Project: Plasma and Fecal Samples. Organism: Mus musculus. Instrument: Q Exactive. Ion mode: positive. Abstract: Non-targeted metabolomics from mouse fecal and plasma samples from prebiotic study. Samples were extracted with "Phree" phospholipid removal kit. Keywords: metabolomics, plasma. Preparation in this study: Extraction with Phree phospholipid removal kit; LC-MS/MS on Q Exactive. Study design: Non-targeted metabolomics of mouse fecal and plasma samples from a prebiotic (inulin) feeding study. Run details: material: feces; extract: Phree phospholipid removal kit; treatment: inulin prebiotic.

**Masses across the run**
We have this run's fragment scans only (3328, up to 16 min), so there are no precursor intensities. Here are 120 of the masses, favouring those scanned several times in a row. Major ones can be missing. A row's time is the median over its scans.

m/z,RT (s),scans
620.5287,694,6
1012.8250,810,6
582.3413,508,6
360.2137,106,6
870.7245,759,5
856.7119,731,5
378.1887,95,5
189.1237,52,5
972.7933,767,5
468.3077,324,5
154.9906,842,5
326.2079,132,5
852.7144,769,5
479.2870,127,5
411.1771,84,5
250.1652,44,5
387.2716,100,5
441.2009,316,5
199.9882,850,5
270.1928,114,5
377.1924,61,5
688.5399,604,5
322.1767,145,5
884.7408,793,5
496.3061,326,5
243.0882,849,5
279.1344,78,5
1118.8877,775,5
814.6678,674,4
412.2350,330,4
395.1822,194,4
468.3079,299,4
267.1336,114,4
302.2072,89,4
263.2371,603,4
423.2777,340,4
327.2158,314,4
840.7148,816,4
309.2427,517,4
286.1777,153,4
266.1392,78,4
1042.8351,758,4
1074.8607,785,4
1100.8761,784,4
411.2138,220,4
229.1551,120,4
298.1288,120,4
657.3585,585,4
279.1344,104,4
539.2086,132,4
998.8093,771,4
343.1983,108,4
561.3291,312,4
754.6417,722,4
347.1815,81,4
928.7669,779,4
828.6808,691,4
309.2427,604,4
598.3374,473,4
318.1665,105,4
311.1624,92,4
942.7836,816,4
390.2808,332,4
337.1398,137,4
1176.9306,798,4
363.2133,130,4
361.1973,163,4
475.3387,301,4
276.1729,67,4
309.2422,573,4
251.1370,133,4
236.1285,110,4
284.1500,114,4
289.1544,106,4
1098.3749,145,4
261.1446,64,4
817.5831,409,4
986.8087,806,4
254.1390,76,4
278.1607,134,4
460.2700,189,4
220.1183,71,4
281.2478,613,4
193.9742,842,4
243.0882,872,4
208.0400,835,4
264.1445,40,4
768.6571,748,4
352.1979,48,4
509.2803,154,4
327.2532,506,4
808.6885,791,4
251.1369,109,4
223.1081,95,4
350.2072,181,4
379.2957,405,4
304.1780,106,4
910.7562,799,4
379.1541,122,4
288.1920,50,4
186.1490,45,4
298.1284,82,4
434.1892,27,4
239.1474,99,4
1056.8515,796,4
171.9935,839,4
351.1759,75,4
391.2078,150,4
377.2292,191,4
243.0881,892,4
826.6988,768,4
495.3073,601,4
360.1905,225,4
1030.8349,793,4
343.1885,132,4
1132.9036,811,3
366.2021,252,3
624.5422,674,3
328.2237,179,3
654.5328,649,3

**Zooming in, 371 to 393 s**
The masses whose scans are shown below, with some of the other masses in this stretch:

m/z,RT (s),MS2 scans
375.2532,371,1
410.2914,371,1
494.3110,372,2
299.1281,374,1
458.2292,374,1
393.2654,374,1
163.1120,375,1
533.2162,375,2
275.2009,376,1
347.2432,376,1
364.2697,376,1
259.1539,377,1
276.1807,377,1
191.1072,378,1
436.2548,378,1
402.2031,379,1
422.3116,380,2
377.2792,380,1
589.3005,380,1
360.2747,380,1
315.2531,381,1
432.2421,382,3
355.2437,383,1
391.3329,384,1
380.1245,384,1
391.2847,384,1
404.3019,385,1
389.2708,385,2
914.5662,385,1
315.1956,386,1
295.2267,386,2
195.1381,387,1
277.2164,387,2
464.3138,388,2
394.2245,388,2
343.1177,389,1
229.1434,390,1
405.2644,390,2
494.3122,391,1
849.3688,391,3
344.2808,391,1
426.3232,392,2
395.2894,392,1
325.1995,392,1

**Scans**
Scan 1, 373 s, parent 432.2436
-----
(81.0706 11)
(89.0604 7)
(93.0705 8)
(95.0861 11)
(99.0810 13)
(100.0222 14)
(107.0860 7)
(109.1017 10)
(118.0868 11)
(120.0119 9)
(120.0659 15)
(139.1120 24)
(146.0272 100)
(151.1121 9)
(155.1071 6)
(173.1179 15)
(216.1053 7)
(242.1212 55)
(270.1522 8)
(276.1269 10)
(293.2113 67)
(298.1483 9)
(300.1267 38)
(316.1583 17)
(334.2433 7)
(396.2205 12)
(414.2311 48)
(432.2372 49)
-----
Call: Ion C21H38NO6S+, likely [M+H]+ of C21H37NO6S; structure open. Estimated probability 0.89.
Peak assignments:
  81.0706 C6H9+
  93.0705 C7H9+
  95.0861 C7H11+
  99.0810 C6H11O+
  100.0222 C4H6NS+
  107.0860 C8H11+
  109.1017 C8H13+
  118.0868 C5H12NO2+
  120.0119 C3H6NO2S+
  120.0659 C4H10NO3+
  139.1120 C9H15O+
  146.0272 C5H8NO2S+
  151.1121 C10H15O+
  155.1071 C9H15O2+
  173.1179 C9H17O3+
  216.1053 C10H18NO2S+
  242.1212 C12H20NO2S+
  270.1522 C14H24NO2S+
  276.1269 C12H22NO4S+
  293.2113 C18H29O3+
  298.1483 C15H24NO3S+
  300.1267 C14H22NO4S+
  316.1583 C15H26NO4S+
  334.2433 C17H36NO3S+
  396.2205 C21H34NO4S+
  414.2311 C21H36NO5S+

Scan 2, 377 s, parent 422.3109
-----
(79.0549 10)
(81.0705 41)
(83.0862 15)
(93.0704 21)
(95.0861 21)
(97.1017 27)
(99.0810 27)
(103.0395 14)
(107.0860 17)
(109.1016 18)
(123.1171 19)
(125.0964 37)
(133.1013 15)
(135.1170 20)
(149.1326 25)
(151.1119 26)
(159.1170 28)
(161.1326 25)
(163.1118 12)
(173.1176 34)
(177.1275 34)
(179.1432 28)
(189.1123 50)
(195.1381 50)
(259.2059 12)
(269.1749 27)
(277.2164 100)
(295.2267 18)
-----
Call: Probably MG 18:1;O3, C21H40O7, as [M+NH4]+. Estimated probability 0.83.
Peak assignments:
  79.0549 C6H7+
  81.0705 C6H9+
  83.0862 C6H11+
  93.0704 C7H9+
  95.0861 C7H11+
  97.1017 C7H13+
  99.0810 C6H11O+
  103.0395 C4H7O3+
  107.0860 C8H11+
  109.1016 C8H13+
  123.1171 C9H15+
  125.0964 C8H13O+
  133.1013 C10H13+
  135.1170 C10H15+
  149.1326 C11H17+
  151.1119 C10H15O+
  159.1170 C12H15+
  161.1326 C12H17+
  163.1118 C11H15O+
  173.1176 C9H17O3+
  177.1275 C12H17O+
  179.1432 C12H19O+
  189.1123 C9H17O4+
  195.1381 C12H19O2+
  259.2059 C18H27O+
  277.2164 C18H29O2+
  295.2267 C18H31O3+

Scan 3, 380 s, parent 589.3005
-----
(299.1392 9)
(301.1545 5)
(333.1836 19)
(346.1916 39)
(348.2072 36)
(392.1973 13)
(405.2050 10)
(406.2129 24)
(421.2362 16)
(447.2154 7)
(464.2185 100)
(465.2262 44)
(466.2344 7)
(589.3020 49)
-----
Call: Ion C33H41N4O6+, likely [M+H]+ of C33H40N4O6; structure open. Estimated probability 0.85. Likely class: Tetrapyrroles and derivatives.
Peak assignments:
  299.1392 C17H19N2O3+
  301.1545 C17H21N2O3+
  333.1836 C21H23N3O+•
  346.1916 C22H24N3O+
  348.2072 C22H26N3O+
  392.1973 C23H26N3O3+
  406.2129 C24H28N3O3+
  464.2185 C26H30N3O5+
  466.2344 C26H32N3O5+
  589.3020 precursor
Ranked candidates for C33H40N4O6 [M+H]+:
  CC=C1C(=CC2=NC(=Cc3[nH]c(CC4NC(=O)C(CC)=C4C)c(C)c3CCC(=O)O)C(CCC(=O)O)=C2C)NC(=O)C1C (in silico) 0.10
  other 0.90

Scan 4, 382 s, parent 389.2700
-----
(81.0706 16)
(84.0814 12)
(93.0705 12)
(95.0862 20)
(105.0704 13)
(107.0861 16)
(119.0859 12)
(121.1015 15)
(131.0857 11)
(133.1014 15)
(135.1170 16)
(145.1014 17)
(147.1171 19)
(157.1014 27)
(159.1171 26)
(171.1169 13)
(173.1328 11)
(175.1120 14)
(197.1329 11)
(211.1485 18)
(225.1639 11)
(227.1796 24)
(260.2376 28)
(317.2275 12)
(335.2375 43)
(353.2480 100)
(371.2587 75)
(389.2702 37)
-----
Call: Precursor loses H2O to 371.2587, 3 H2O to 335.2375. Fragments with one fitting formula: 173.1328 C13H17+, 171.1169 C13H15+, 159.1171 C12H15+, 157.1014 C12H13+, 147.1171 C11H15+, 145.1014 C11H13+, 135.1170 C10H15+, 133.1014 C10H13+, 131.0857 C10H11+, 121.1015 C9H13+, 119.0859 C9H11+, 107.0861 C8H11+, 105.0704 C8H9+, 95.0862 C7H11+, 93.0705 C7H9+, 84.0814 C5H10N+, 81.0706 C6H9+. Formula: undetermined. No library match.

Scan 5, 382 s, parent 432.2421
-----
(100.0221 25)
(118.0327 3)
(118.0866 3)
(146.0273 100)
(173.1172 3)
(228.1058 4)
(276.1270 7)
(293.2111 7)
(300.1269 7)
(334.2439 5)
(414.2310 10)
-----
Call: Ion C21H38NO6S+, likely [M+H]+ of C21H37NO6S; structure open. This scan alone may not settle the call. Estimated probability 0.80.
Peak assignments:
  100.0221 C4H6NS+
  146.0273 C5H8NO2S+
  276.1270 C12H22NO4S+
  293.2111 C18H29O3+
  300.1269 C14H22NO4S+
  414.2310 C21H36NO5S+
Ranked candidates for C21H37NO6S [M+H]+:
  CCCCCC(O)C(C=CC(=O)CCCCCCCC(=O)O)SCC(N)C(=O)O (in silico) 0.09
  CCCCCC1OC1C(CC(=O)CCCCCCCC(=O)O)SCC(N)C(=O)O (in silico) 0.05
  other 0.86

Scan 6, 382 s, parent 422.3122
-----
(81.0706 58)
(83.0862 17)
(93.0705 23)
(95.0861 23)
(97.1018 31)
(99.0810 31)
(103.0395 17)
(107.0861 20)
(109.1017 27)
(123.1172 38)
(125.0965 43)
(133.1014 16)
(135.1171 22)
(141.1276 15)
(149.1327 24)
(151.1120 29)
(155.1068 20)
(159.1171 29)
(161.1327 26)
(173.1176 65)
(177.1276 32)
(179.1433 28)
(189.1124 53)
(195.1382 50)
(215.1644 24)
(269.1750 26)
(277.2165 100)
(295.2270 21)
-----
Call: Probably MG 18:1;O3, C21H40O7, as [M+NH4]+. Estimated probability 0.83.
Peak assignments:
  81.0706 C6H9+
  83.0862 C6H11+
  93.0705 C7H9+
  95.0861 C7H11+
  97.1018 C7H13+
  99.0810 C6H11O+
  103.0395 C4H7O3+
  107.0861 C8H11+
  109.1017 C8H13+
  123.1172 C9H15+
  125.0965 C8H13O+
  133.1014 C10H13+
  135.1171 C10H15+
  141.1276 C9H17O+
  149.1327 C11H17+
  151.1120 C10H15O+
  155.1068 C9H15O2+
  159.1171 C12H15+
  161.1327 C12H17+
  173.1176 C9H17O3+
  177.1276 C12H17O+
  179.1433 C12H19O+
  189.1124 C9H17O4+
  195.1382 C12H19O2+
  215.1644 C12H23O3+
  277.2165 C18H29O2+
  295.2270 C18H31O3+

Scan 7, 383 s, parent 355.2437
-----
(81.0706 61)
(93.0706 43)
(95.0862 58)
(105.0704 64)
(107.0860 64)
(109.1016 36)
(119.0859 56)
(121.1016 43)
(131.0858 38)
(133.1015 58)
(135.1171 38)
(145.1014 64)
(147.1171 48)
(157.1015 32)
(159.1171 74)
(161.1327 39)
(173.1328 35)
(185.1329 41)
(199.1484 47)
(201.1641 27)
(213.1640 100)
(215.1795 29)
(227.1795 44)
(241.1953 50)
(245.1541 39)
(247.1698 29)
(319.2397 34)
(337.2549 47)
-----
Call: Fragments with one fitting formula: 173.1328 C13H17+, 161.1327 C12H17+, 159.1171 C12H15+, 157.1015 C12H13+, 147.1171 C11H15+, 145.1014 C11H13+, 135.1171 C10H15+, 133.1015 C10H13+, 131.0858 C10H11+, 121.1016 C9H13+, 119.0859 C9H11+, 109.1016 C8H13+, 107.0860 C8H11+, 105.0704 C8H9+, 95.0862 C7H11+, 93.0706 C7H9+, 81.0706 C6H9+. Ranked ion formulas (unconfirmed): C27H31+, score 0.13. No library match.

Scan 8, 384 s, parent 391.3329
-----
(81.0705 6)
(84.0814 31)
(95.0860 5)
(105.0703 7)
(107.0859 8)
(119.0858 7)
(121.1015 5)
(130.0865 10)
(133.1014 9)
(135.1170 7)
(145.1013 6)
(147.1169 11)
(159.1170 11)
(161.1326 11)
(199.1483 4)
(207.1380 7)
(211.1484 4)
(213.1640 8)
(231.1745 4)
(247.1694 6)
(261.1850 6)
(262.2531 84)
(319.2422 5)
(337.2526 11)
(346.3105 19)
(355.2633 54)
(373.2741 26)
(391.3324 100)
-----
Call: Fragments with one fitting formula: 161.1326 C12H17+, 159.1170 C12H15+, 147.1169 C11H15+, 145.1013 C11H13+, 135.1170 C10H15+, 133.1014 C10H13+, 130.0865 C6H12NO2+, 121.1015 C9H13+, 119.0858 C9H11+, 107.0859 C8H11+, 105.0703 C8H9+, 95.0860 C7H11+, 84.0814 C5H10N+, 81.0705 C6H9+. Often a marker: 84.0814 (lysine or pipecolate immonium); isomers are possible. Formula: undetermined. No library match.

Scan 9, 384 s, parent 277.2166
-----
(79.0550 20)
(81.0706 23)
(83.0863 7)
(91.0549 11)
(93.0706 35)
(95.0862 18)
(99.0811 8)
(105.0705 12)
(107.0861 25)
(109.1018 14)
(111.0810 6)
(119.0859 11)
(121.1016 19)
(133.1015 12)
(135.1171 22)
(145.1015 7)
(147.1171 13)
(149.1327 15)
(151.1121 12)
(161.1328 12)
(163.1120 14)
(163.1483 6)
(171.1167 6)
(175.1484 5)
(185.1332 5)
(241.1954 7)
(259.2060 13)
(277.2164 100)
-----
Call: The ion is C18H29O2+. Estimated probability 1.00.
Peak assignments:
  79.0550 C6H7+
  81.0706 C6H9+
  83.0863 C6H11+
  91.0549 C7H7+
  93.0706 C7H9+
  95.0862 C7H11+
  99.0811 C6H11O+
  105.0705 C8H9+
  107.0861 C8H11+
  109.1018 C8H13+
  111.0810 C7H11O+
  119.0859 C9H11+
  121.1016 C9H13+
  133.1015 C10H13+
  135.1171 C10H15+
  145.1015 C11H13+
  147.1171 C11H15+
  149.1327 C11H17+
  151.1121 C10H15O+
  161.1328 C12H17+
  163.1120 C11H15O+
  163.1483 C12H19+
  175.1484 C13H19+
  241.1954 C18H25+
  259.2060 C18H27O+
  277.2164 precursor

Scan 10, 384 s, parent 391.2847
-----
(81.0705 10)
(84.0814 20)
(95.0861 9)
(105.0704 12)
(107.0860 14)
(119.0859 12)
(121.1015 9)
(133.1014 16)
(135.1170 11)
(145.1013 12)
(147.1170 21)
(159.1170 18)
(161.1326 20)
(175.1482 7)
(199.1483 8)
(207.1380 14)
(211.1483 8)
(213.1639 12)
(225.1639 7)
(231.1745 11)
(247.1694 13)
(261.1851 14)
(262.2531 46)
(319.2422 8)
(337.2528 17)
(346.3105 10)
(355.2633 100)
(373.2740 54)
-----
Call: Precursor loses H2O to 373.2740, 2 H2O to 355.2633, 3 H2O to 337.2528. Fragments with one fitting formula: 161.1326 C12H17+, 159.1170 C12H15+, 147.1170 C11H15+, 145.1013 C11H13+, 135.1170 C10H15+, 133.1014 C10H13+, 121.1015 C9H13+, 119.0859 C9H11+, 107.0860 C8H11+, 105.0704 C8H9+, 95.0861 C7H11+, 84.0814 C5H10N+, 81.0705 C6H9+. Often a marker: 84.0814 (lysine or pipecolate immonium); isomers are possible. Formula: undetermined. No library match.

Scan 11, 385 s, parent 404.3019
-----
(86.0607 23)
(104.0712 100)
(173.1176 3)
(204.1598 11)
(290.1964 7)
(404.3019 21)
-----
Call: Tentative composition C21H42NO6+. This ion alone may not settle the call. Estimated probability 0.76.
Peak assignments:
  86.0607 C4H8NO+
  104.0712 C4H10NO2+
  204.1598 C10H22NO3+
  290.1964 C14H28NO5+
  404.3019 precursor

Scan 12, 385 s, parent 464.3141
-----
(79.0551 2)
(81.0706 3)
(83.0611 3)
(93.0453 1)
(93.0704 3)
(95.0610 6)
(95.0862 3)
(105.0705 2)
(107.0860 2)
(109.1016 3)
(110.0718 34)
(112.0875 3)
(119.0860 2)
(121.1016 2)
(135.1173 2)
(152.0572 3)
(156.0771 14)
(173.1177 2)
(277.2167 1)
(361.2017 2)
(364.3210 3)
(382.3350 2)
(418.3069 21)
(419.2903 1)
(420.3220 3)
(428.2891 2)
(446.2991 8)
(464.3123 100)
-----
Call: Level 4: C25H41N3O5 | [M+H]+.
Peak assignments:
  79.0551 C6H7+
  81.0706 C6H9+
  83.0611 C4H7N2+
  93.0453 C5H5N2+
  93.0704 C7H9+
  95.0610 C5H7N2+
  95.0862 C7H11+
  105.0705 C8H9+
  107.0860 C8H11+
  109.1016 C8H13+
  110.0718 C5H8N3+
  112.0875 C5H10N3+
  119.0860 C9H11+
  121.1016 C9H13+
  135.1173 C10H15+
  156.0771 C6H10N3O2+
  173.1177 C9H17O3+
  277.2167 C18H29O2+
  361.2017 C21H29O5+
  364.3210 C23H42NO2+
  418.3069 C24H40N3O3+
  419.2903 C24H39N2O4+
  420.3220 C24H42N3O3+
  464.3123 precursor

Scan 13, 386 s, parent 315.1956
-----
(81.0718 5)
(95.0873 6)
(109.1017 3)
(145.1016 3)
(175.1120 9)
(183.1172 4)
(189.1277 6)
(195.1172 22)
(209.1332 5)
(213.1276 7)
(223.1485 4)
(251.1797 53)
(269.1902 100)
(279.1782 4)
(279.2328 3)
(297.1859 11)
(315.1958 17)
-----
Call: The ion is C20H27O3+. Estimated probability 1.00. Likely class: Prenol lipids.
Peak assignments:
  175.1120 C12H15O+
  183.1172 C14H15+
  189.1277 C13H17O+
  195.1172 C15H15+
  209.1332 C16H17+
  213.1276 C15H17O+
  223.1485 C17H19+
  251.1797 C19H23+
  269.1902 C19H25O+
  297.1859 C20H25O2+
  315.1958 precursor

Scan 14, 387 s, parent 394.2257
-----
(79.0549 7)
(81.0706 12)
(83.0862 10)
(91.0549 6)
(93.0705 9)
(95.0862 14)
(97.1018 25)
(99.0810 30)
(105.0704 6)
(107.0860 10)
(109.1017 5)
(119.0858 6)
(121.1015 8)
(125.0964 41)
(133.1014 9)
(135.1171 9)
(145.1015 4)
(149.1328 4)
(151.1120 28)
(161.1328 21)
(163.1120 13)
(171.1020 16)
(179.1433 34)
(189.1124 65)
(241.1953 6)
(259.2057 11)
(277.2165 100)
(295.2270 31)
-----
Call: Fragments with one fitting formula: 171.1020 C9H15O3+, 161.1328 C12H17+, 151.1120 C10H15O+, 135.1171 C10H15+, 133.1014 C10H13+, 125.0964 C8H13O+, 121.1015 C9H13+, 119.0858 C9H11+, 107.0860 C8H11+, 105.0704 C8H9+, 99.0810 C6H11O+, 97.1018 C7H13+, 95.0862 C7H11+, 93.0705 C7H9+, 91.0549 C7H7+, 83.0862 C6H11+, 81.0706 C6H9+, 79.0549 C6H7+. Formula: undetermined. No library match.

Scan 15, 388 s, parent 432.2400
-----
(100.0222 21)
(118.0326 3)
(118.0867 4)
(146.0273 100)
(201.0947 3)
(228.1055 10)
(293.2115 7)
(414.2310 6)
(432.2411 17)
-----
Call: Ion C21H38NO6S+, likely [M+H]+ of C21H37NO6S; structure open. This scan alone may not settle the call. Estimated probability 0.71.
Peak assignments:
  100.0222 C4H6NS+
  118.0867 C5H12NO2+
  146.0273 C5H8NO2S+
  228.1055 C11H18NO2S+
  293.2115 C18H29O3+
  414.2310 C21H36NO5S+
  432.2411 precursor
Ranked candidates for C21H37NO6S [M+H]+:
  CCCCCC(O)C(C=CC(=O)CCCCCCCC(=O)O)SCC(N)C(=O)O (in silico) 0.08
  CCCCCC1OC1C(CC(=O)CCCCCCCC(=O)O)SCC(N)C(=O)O (in silico) 0.04
  other 0.88

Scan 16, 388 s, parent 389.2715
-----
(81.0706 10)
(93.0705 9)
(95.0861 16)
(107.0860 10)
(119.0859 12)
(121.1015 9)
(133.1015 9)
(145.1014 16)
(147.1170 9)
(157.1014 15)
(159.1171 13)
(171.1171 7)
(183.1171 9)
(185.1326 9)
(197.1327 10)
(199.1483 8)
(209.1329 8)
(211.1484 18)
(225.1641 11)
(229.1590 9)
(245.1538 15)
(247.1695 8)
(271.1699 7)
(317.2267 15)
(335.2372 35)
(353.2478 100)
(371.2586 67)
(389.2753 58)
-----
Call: Fragments with one fitting formula: 171.1171 C13H15+, 159.1171 C12H15+, 157.1014 C12H13+, 147.1170 C11H15+, 145.1014 C11H13+, 133.1015 C10H13+, 121.1015 C9H13+, 119.0859 C9H11+, 107.0860 C8H11+, 95.0861 C7H11+, 93.0705 C7H9+, 81.0706 C6H9+. Formula: undetermined. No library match.

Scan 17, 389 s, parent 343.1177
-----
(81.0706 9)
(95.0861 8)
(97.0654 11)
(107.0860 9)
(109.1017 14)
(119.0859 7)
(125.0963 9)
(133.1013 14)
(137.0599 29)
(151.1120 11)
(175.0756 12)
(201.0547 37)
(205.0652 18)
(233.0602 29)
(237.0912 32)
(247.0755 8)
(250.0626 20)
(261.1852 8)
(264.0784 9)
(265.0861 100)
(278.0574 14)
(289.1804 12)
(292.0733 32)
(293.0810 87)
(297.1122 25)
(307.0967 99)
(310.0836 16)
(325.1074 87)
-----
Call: The ion is C19H19O6+. Estimated probability 1.00.
Peak assignments:
  81.0706 C6H9+
  95.0861 C7H11+
  97.0654 C6H9O+
  107.0860 C8H11+
  109.1017 C8H13+
  119.0859 C9H11+
  125.0963 C8H13O+
  133.1013 C10H13+
  137.0599 C8H9O2+
  175.0756 C11H11O2+
  201.0547 C12H9O3+
  205.0652 C15H9O+
  233.0602 C16H9O2+
  237.0912 C16H13O2+
  247.0755 C17H11O2+
  250.0626 C16H10O3+•
  265.0861 C17H13O3+
  278.0574 C17H10O4+•
  292.0733 C18H12O4+•
  293.0810 C18H13O4+
  297.1122 C18H17O4+
  307.0967 C19H15O4+
  310.0836 C18H14O5+•
  325.1074 C19H17O5+

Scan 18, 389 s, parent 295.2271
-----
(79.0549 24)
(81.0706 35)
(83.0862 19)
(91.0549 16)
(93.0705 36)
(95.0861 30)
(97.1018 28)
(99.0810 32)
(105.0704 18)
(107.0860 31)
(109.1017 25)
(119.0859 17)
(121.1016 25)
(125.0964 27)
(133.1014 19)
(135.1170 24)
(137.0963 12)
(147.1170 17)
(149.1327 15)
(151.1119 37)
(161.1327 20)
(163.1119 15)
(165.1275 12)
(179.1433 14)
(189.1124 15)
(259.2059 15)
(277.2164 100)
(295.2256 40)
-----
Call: The ion is C18H31O3+. Estimated probability 1.00. Likely class: Fatty Acyls.
Peak assignments:
  79.0549 C6H7+
  81.0706 C6H9+
  83.0862 C6H11+
  91.0549 C7H7+
  93.0705 C7H9+
  95.0861 C7H11+
  97.1018 C7H13+
  99.0810 C6H11O+
  105.0704 C8H9+
  107.0860 C8H11+
  109.1017 C8H13+
  119.0859 C9H11+
  121.1016 C9H13+
  125.0964 C8H13O+
  133.1014 C10H13+
  135.1170 C10H15+
  137.0963 C9H13O+
  147.1170 C11H15+
  149.1327 C11H17+
  151.1119 C10H15O+
  161.1327 C12H17+
  163.1119 C11H15O+
  165.1275 C11H17O+
  179.1433 C12H19O+
  259.2059 C18H27O+
  277.2164 C18H29O2+
  295.2256 precursor

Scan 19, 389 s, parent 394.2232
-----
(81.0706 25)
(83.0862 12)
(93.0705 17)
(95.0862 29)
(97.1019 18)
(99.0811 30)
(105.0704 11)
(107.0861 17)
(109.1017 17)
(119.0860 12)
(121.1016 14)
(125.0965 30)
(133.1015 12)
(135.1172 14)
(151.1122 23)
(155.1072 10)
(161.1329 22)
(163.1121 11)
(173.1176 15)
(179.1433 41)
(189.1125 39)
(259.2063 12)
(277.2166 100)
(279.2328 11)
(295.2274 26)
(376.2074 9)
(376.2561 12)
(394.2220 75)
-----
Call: Ranked ion formulas (unconfirmed): C21H32NO6+, score 0.85. Assuming C21H32NO6+: peaks explained: 295.2274 C18H31O3+, 279.2328 C18H31O2+, 277.2166 C18H29O2+, 259.2063 C18H27O+, 189.1125 C9H17O4+, 179.1433 C12H19O+, 173.1176 C9H17O3+, 163.1121 C11H15O+, 161.1329 C12H17+, 155.1072 C9H15O2+, 151.1122 C10H15O+, 135.1172 C10H15+, 133.1015 C10H13+, 125.0965 C8H13O+, 121.1016 C9H13+, 119.0860 C9H11+, 109.1017 C8H13+, 107.0861 C8H11+, 105.0704 C8H9+, 99.0811 C6H11O+, 97.1019 C7H13+, 95.0862 C7H11+, 93.0705 C7H9+, 83.0862 C6H11+, 81.0706 C6H9+. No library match.

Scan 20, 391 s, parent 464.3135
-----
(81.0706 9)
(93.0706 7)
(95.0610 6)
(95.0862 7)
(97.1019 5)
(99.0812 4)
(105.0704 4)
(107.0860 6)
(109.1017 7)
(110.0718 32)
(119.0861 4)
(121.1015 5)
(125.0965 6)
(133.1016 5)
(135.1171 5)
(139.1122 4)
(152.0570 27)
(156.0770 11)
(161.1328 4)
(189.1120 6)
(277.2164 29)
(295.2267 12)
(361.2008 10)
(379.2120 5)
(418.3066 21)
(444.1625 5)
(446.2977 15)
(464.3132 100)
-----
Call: Tentative composition C25H42N3O5+. This scan alone may not settle the call. Estimated probability 0.81.
Peak assignments:
  81.0706 C6H9+
  93.0706 C7H9+
  95.0610 C5H7N2+
  95.0862 C7H11+
  97.1019 C7H13+
  99.0812 C6H11O+
  105.0704 C8H9+
  107.0860 C8H11+
  109.1017 C8H13+
  110.0718 C5H8N3+
  119.0861 C9H11+
  121.1015 C9H13+
  125.0965 C8H13O+
  133.1016 C10H13+
  135.1171 C10H15+
  139.1122 C9H15O+
  156.0770 C6H10N3O2+
  161.1328 C12H17+
  189.1120 C9H17O4+
  277.2164 C18H29O2+
  295.2267 C18H31O3+
  361.2008 C21H29O5+
  379.2120 C19H29N3O5+•
  418.3066 C24H40N3O3+
  464.3132 precursor

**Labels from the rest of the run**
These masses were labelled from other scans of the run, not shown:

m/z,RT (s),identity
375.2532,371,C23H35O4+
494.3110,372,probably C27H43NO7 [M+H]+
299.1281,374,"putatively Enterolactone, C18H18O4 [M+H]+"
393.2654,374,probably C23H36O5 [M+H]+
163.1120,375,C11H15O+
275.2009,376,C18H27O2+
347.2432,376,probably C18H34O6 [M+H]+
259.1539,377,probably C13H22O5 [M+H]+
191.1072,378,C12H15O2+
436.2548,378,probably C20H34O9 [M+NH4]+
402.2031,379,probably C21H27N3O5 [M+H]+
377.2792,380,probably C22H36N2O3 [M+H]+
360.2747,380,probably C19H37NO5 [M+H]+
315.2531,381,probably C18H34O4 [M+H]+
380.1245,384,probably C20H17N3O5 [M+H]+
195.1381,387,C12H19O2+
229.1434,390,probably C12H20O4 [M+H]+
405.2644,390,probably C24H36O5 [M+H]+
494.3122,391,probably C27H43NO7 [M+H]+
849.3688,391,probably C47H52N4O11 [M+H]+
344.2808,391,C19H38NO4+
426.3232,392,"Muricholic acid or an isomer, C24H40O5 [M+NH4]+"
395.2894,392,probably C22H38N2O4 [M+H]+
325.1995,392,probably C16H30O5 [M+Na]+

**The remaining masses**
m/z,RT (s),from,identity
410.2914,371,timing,probably [M+NH4]+ of the molecule that gives 393.2654 (C23H36O5)
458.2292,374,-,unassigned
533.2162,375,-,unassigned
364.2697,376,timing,probably [M+NH4]+ of the molecule that gives 347.2432 (C18H34O6)
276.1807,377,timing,probably [M+NH4]+ of the molecule that gives 259.1539 (C13H22O5)
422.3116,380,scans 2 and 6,"likely MG 18:1;O3, C21H40O7 [M+NH4]+"
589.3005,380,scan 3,probably C33H40N4O6 [M+H]+
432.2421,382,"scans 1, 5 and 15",probably C21H37NO6S [M+H]+
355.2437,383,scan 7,unassigned
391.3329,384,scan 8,unassigned
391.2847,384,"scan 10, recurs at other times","unassigned (perhaps background, or a peak's tail)"
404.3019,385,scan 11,tentatively C21H42NO6+
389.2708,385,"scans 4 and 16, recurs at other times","unassigned (perhaps background, or a peak's tail)"
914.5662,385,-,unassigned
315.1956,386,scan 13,C20H27O3+
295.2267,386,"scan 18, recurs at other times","C18H31O3+ (perhaps background, or a peak's tail)"
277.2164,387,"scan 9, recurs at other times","C18H29O2+ (perhaps background, or a peak's tail)"
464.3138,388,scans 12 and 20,probably C25H41N3O5 [M+H]+
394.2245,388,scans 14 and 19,unassigned
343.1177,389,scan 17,C19H19O6+

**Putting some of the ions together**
- At 374 s, 2 masses probably come from one molecule, C23H36O5: 393.2654 [M+H]+ and 410.2914 [M+NH4]+.
- At 376 s, 2 masses probably come from one molecule, C18H34O6: 347.2432 [M+H]+ and 364.2697 [M+NH4]+.
- At 377 s, 2 masses probably come from one molecule, C13H22O5: 259.1539 [M+H]+ and 276.1807 [M+NH4]+.